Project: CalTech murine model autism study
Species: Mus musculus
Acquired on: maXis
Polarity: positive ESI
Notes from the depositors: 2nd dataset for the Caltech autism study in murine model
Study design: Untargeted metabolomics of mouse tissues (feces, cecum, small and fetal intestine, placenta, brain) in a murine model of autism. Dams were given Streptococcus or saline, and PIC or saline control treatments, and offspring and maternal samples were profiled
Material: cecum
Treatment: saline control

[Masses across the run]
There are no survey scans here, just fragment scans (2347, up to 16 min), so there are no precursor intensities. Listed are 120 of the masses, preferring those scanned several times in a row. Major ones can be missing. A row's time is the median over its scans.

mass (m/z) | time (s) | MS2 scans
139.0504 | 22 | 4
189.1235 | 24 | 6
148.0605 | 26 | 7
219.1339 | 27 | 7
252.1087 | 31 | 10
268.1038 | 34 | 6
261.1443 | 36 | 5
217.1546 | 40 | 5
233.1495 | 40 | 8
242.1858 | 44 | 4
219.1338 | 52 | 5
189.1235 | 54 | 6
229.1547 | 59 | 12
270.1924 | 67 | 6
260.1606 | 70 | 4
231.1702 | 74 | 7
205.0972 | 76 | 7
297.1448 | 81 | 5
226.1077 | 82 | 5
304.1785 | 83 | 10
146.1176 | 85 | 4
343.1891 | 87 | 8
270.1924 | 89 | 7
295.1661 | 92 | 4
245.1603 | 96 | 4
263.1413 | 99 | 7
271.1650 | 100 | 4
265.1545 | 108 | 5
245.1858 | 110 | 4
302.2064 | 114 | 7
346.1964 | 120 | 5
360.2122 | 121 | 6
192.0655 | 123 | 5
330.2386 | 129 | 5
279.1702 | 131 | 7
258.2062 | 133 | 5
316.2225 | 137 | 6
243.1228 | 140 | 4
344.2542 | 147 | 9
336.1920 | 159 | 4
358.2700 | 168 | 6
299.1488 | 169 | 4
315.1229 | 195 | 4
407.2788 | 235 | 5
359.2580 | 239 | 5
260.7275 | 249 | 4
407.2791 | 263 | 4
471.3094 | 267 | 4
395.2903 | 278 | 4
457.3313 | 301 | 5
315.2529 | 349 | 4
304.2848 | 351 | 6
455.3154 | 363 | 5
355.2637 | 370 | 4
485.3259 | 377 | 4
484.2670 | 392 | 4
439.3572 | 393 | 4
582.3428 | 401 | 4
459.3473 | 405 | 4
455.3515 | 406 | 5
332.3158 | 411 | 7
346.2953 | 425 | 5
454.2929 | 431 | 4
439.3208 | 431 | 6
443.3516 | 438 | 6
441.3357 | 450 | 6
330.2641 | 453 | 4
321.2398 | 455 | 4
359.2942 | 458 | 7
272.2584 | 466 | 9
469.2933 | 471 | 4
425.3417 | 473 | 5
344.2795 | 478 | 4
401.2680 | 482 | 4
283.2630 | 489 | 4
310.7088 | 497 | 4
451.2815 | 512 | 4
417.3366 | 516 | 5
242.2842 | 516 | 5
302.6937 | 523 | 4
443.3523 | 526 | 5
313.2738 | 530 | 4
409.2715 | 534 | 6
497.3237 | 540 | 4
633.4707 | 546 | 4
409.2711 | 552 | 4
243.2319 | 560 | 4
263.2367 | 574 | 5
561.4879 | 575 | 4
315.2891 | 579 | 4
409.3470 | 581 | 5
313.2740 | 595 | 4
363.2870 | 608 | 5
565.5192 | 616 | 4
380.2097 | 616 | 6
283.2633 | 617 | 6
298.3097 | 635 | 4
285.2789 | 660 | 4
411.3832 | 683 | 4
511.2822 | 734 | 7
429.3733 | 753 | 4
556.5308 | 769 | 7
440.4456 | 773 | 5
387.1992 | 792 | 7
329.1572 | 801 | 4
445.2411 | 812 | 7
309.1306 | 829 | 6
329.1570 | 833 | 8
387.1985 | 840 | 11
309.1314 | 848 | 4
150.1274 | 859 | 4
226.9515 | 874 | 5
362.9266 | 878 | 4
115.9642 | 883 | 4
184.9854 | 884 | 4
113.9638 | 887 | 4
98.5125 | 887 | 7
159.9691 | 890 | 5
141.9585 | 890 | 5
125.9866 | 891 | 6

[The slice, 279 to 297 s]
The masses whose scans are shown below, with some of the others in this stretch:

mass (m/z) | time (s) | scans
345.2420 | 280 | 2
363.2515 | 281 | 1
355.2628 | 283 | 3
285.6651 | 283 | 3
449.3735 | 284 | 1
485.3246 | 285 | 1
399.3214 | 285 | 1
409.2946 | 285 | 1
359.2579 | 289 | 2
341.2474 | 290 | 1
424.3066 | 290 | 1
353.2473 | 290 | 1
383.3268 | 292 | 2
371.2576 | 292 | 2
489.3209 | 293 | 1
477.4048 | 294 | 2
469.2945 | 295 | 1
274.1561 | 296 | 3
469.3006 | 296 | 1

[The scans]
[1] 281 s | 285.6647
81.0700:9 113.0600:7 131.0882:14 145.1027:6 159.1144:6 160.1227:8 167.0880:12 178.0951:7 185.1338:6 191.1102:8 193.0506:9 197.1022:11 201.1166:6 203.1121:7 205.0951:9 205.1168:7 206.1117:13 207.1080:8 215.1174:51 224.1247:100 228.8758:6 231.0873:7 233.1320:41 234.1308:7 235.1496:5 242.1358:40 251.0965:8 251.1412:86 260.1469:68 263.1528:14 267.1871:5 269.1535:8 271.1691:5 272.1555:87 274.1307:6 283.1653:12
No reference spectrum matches. Formula: undetermined. Small ions: 81.0700 C6H9+.

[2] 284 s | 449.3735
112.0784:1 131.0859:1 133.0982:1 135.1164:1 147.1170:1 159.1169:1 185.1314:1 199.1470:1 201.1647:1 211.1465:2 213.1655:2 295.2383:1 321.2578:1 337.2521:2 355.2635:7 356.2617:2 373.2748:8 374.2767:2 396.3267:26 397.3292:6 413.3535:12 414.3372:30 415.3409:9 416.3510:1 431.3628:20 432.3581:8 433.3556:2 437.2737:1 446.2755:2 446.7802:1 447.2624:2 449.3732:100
Composition C27H49N2O3+; not identified further. This scan alone may not settle the call.
Possible structures (probability): CC(C)CCCC(C)C1CCC2C(CC(=O)O)C(C3(C)CCC(CC#N)O3)CCC12C as [M+NH4]+: 0.05; CC(CCC(=O)NCN(C)C)C1CCC2C3C(O)CC4CC(O)CCC4(C)C3CCC12C as [M+H]+: 0.04; CC(CCC(=O)NC1CC1)C1CCC2C3C(O)CC4CC(O)CCC4(C)C3CCC12C as [M+NH4]+: 0.04; CC(CCC(=O)NCCCN)C1CCC2C3CCC4CC(O)CCC4(C)C3CC(O)C12C as [M+H]+ (in silico): 0.03; other: 0.84
Assigned peaks: 159.1169 = C12H15+; 185.1314 = C14H17+; 201.1647 = C15H21+; 321.2578 = C24H33+; 396.3267 = C27H42NO+ (loss of 2 H2O + NH3); 413.3535 = C27H45N2O+ (loss of 2 H2O); 414.3372 = C27H44NO2+ (loss of H2O + NH3); 431.3628 = C27H47N2O2+ (loss of H2O); 449.3732 = precursor

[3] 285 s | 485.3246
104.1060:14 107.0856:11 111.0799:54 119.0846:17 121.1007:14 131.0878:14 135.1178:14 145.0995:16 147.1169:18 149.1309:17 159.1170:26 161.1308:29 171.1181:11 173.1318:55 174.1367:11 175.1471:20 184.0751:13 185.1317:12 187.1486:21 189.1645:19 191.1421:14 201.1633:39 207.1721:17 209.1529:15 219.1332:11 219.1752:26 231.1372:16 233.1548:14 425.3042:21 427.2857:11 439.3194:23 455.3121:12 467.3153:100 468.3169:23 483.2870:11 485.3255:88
Likely formula C30H44O5 ([M+H]+, ion C30H45O5+).
Assigned peaks: 107.0856 = C8H11+; 111.0799 = C7H11O+; 119.0846 = C9H11+; 121.1007 = C9H13+; 135.1178 = C10H15+; 147.1169 = C11H15+; 159.1170 = C12H15+; 173.1318 = C13H17+; 175.1471 = C13H19+; 185.1317 = C14H17+; 187.1486 = C14H19+; 189.1645 = C14H21+; 191.1421 = C13H19O+; 201.1633 = C15H21+; 209.1529 = C13H21O2+; 219.1752 = C15H23O+; 231.1372 = C15H19O2+; 425.3042 = C28H41O3+ (loss of C2H4O2); 427.2857 = C27H39O4+ (loss of C3H6O); 439.3194 = C29H43O3+ (loss of CH2O2); 467.3153 = C30H43O4+ (loss of H2O); 485.3255 = precursor

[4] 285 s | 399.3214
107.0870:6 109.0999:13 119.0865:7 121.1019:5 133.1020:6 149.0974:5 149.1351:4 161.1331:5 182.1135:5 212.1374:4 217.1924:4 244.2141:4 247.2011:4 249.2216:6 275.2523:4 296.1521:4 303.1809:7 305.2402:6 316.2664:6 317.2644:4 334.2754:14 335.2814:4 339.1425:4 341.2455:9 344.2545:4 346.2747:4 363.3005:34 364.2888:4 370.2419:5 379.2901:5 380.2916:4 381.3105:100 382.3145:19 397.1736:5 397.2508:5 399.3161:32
Likely formula C22H42N2O4 ([M+H]+, ion C22H43N2O4+).
Assigned peaks: 119.0865 = C9H11+; 121.1019 = C9H13+; 133.1020 = C10H13+; 161.1331 = C12H17+; 249.2216 = C17H29O+ (loss of C5H14N2O3); 363.3005 = C22H39N2O2+ (loss of 2 H2O); 381.3105 = C22H41N2O3+ (loss of H2O)

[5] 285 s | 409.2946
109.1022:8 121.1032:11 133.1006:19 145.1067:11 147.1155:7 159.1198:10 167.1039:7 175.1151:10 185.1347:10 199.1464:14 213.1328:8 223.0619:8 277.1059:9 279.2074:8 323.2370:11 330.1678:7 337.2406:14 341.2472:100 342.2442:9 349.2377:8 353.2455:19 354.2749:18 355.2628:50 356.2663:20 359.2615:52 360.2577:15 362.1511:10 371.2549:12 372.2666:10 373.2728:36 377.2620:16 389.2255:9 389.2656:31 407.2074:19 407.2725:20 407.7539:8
Composition C24H41O5+; not identified further.

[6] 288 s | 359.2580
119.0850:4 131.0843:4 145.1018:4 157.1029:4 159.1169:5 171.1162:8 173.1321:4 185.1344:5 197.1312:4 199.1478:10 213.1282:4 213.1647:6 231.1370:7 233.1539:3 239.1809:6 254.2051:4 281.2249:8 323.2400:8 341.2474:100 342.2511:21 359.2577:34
Composition C23H35O3+; not identified further.
Assigned peaks: 145.1018 = C11H13+; 159.1169 = C12H15+; 171.1162 = C13H15+ (loss of C10H20O3); 173.1321 = C13H17+ (loss of C10H18O3); 199.1478 = C15H19+ (loss of C8H16O3); 213.1647 = C16H21+ (loss of C7H14O3); 231.1370 = C15H19O2+ (loss of C8H16O); 341.2474 = C23H33O2+ (loss of H2O); 359.2577 = precursor

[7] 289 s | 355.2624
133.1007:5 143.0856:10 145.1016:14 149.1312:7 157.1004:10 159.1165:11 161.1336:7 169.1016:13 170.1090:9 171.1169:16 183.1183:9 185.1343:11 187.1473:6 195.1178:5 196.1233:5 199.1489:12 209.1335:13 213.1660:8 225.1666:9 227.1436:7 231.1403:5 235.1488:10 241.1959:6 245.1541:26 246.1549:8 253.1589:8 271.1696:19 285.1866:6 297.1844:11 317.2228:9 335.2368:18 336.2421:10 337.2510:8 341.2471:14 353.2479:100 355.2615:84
Composition C24H35O2+; not identified further.

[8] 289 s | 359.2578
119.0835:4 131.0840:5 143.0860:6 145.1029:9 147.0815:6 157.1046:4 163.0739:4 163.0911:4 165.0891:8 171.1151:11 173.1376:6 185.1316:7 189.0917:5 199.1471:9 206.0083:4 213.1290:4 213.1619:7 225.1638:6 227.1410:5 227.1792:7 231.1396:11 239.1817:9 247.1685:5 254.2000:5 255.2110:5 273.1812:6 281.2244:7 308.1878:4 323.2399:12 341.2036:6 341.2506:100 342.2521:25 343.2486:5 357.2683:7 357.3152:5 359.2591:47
Composition C23H35O3+; not identified further.

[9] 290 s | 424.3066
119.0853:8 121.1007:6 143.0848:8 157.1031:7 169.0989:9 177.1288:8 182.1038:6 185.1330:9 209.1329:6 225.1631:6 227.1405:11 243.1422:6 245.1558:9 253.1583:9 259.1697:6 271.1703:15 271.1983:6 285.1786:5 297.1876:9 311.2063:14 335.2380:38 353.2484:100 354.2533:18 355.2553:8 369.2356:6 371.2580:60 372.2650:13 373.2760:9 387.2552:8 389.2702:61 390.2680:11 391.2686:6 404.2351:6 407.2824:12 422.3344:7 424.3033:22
Likely 7-Ketodeoxycholic acid, CC(CCC(=O)O)C1CCC2C3C(=O)CC4CC(O)CCC4(C)C3CC(O)C12C or a close isomer (C24H38O5, [M+NH4]+).
Possible structures for C24H38O5 [M+NH4]+ (probability): 7-Ketodeoxycholic acid, CC(CCC(=O)O)C1CCC2C3C(=O)CC4CC(O)CCC4(C)C3CC(O)C12C: 0.44; other: 0.56
Assigned peaks: 119.0853 = C9H11+; 121.1007 = C9H13+; 143.0848 = C11H11+; 185.1330 = C14H17+; 209.1329 = C16H17+; 225.1631 = C17H21+; 335.2380 = C24H31O+; 353.2484 = C24H33O2+; 371.2580 = C24H35O3+ (loss of 2 H2O + NH3); 372.2650 = C24H36O3+•; 424.3033 = precursor

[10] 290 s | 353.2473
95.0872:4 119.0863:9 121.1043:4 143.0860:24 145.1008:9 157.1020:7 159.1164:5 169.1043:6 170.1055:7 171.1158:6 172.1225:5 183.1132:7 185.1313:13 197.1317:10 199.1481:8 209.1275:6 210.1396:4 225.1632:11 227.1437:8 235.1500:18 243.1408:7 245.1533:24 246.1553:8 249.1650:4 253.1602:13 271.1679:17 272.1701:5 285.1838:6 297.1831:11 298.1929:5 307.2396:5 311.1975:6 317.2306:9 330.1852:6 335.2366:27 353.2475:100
Composition C24H33O2+; not identified further.

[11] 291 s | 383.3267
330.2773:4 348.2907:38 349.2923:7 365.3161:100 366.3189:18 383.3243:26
Likely formula C22H42N2O3 ([M+H]+, ion C22H43N2O3+).
Assigned peaks: 348.2907 = C22H38NO2+ (loss of H2O + NH3); 365.3161 = C22H41N2O2+ (loss of H2O); 383.3243 = precursor

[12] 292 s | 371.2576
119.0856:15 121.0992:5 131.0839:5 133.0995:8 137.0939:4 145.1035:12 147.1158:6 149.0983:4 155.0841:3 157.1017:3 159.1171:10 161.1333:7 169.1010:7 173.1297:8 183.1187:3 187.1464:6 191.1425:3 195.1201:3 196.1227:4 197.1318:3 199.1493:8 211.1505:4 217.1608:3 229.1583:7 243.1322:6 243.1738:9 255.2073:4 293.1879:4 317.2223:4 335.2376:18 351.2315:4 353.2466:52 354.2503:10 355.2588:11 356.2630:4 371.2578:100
Comes out with scan 9, and together they fit one molecule, C24H38O5, as [M+NH4]+ there and [M+H-2H2O]+ here. That would make the ion C24H35O3+.
Assigned peaks: 119.0856 = C9H11+; 147.1158 = C11H15+; 157.1017 = C12H13+; 159.1171 = C12H15+; 161.1333 = C12H17+; 169.1010 = C13H13+; 191.1425 = C13H19O+ (loss of C11H16O2); 197.1318 = C15H17+ (loss of C9H18O3); 229.1583 = C16H21O+ (loss of C8H14O2); 243.1738 = C17H23O+ (loss of C7H12O2); 335.2376 = C24H31O+ (loss of 2 H2O); 353.2466 = C24H33O2+ (loss of H2O); 371.2578 = precursor

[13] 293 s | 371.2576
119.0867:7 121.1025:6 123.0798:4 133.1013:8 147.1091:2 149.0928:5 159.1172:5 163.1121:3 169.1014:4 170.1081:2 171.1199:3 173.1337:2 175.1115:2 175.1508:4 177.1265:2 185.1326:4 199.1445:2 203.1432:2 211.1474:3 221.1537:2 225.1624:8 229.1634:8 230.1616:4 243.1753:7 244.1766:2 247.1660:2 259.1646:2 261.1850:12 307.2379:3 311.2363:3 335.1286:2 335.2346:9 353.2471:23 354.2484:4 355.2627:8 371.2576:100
Elutes with scan 9, and the two masses fit one molecule, C24H38O5, as [M+NH4]+ there and [M+H-2H2O]+ here. That would make the ion C24H35O3+.
Assigned peaks: 123.0798 = C8H11O+; 133.1013 = C10H13+; 159.1172 = C12H15+; 163.1121 = C11H15O+; 169.1014 = C13H13+; 170.1081 = C13H14+•; 175.1115 = C12H15O+ (loss of C12H20O2); 177.1265 = C12H17O+ (loss of C12H18O2); 185.1326 = C14H17+ (loss of C10H18O3); 203.1432 = C14H19O+ (loss of C10H16O2); 211.1474 = C16H19+ (loss of C8H16O3); 221.1537 = C14H21O2+ (loss of C10H14O); 243.1753 = C17H23O+ (loss of C7H12O2); 261.1850 = C17H25O2+ (loss of C7H10O); 311.2363 = C22H31O+ (loss of C2H4O2); 353.2471 = C24H33O2+ (loss of H2O); 371.2576 = precursor

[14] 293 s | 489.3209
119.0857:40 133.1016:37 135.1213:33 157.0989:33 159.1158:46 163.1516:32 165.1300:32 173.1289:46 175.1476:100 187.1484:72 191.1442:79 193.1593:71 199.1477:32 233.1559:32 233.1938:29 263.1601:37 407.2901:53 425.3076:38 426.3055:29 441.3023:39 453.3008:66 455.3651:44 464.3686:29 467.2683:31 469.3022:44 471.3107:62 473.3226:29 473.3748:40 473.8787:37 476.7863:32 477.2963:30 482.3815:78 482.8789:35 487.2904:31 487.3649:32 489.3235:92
Best ion formula, uncertain: C29H45O6+. Much of the strong signal is not assigned to this ion.

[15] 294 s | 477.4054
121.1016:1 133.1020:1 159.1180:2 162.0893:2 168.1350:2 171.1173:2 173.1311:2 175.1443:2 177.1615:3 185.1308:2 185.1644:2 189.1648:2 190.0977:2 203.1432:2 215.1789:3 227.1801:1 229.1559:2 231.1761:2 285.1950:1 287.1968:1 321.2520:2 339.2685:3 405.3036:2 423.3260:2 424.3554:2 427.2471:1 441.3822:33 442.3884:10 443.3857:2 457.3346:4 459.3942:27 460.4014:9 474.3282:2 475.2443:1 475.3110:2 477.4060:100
Likely formula C29H52N2O3 ([M+H]+, ion C29H53N2O3+).
Possible structures for C29H52N2O3 [M+H]+ (probability): CC(CCC(=O)NCCCCCN)C1CCC2C3CCC4CC(O)CCC4(C)C3CC(O)C12C (in silico): 0.11; other: 0.89
Assigned peaks: 121.1016 = C9H13+; 171.1173 = C13H15+; 175.1443 = C8H19N2O2+; 185.1644 = C10H21N2O+; 203.1432 = C14H19O+; 215.1789 = C16H23+; 441.3822 = C29H49N2O+ (loss of 2 H2O); 459.3942 = C29H51N2O2+ (loss of H2O); 460.4014 = C29H52N2O2+•; 477.4060 = precursor

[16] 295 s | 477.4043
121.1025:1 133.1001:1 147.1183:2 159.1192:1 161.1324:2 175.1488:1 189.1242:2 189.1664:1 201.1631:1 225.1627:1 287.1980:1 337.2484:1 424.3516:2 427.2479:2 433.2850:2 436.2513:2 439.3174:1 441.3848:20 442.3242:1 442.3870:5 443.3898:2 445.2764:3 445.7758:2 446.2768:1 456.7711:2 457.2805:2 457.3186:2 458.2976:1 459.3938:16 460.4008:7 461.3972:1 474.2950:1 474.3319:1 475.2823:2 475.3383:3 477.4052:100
Likely formula C29H52N2O3 ([M+H]+, ion C29H53N2O3+).
Assigned peaks: 161.1324 = C12H17+; 175.1488 = C13H19+; 189.1242 = C8H17N2O3+; 201.1631 = C15H21+; 337.2484 = C19H33N2O3+ (loss of C10H20); 441.3848 = C29H49N2O+ (loss of 2 H2O); 459.3938 = C29H51N2O2+ (loss of H2O); 460.4008 = C29H52N2O2+•; 477.4052 = precursor

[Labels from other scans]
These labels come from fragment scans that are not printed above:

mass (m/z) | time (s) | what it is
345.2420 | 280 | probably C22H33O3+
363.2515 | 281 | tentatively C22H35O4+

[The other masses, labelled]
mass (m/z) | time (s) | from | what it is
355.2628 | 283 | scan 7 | probably C24H35O2+
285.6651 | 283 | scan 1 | no label
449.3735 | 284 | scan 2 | probably C27H49N2O3+
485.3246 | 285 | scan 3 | probably C30H44O5 [M+H]+
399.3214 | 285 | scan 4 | probably C22H42N2O4 [M+H]+
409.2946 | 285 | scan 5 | probably C24H41O5+
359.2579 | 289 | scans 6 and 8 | C23H35O3+
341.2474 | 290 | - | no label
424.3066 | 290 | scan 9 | likely 7-Ketodeoxycholic acid or an isomer, C24H38O5 [M+NH4]+
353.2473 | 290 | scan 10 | probably C24H33O2+
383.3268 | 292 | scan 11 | probably C22H42N2O3 [M+H]+
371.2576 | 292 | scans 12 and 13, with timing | probably [M+H-2H2O]+ of the molecule that gives 424.3066 (likely 7-Ketodeoxycholic acid or an isomer)
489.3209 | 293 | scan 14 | tentatively C29H45O6+ (the spectrum may be mixed)
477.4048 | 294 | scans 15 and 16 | probably C29H52N2O3 [M+H]+
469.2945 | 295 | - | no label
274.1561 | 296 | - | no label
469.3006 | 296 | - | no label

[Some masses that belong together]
- At 290 s, 2 masses probably come from one molecule, likely 7-Ketodeoxycholic acid or an isomer (C24H38O5): 424.3066 [M+NH4]+ and 371.2576 [M+H-2H2O]+.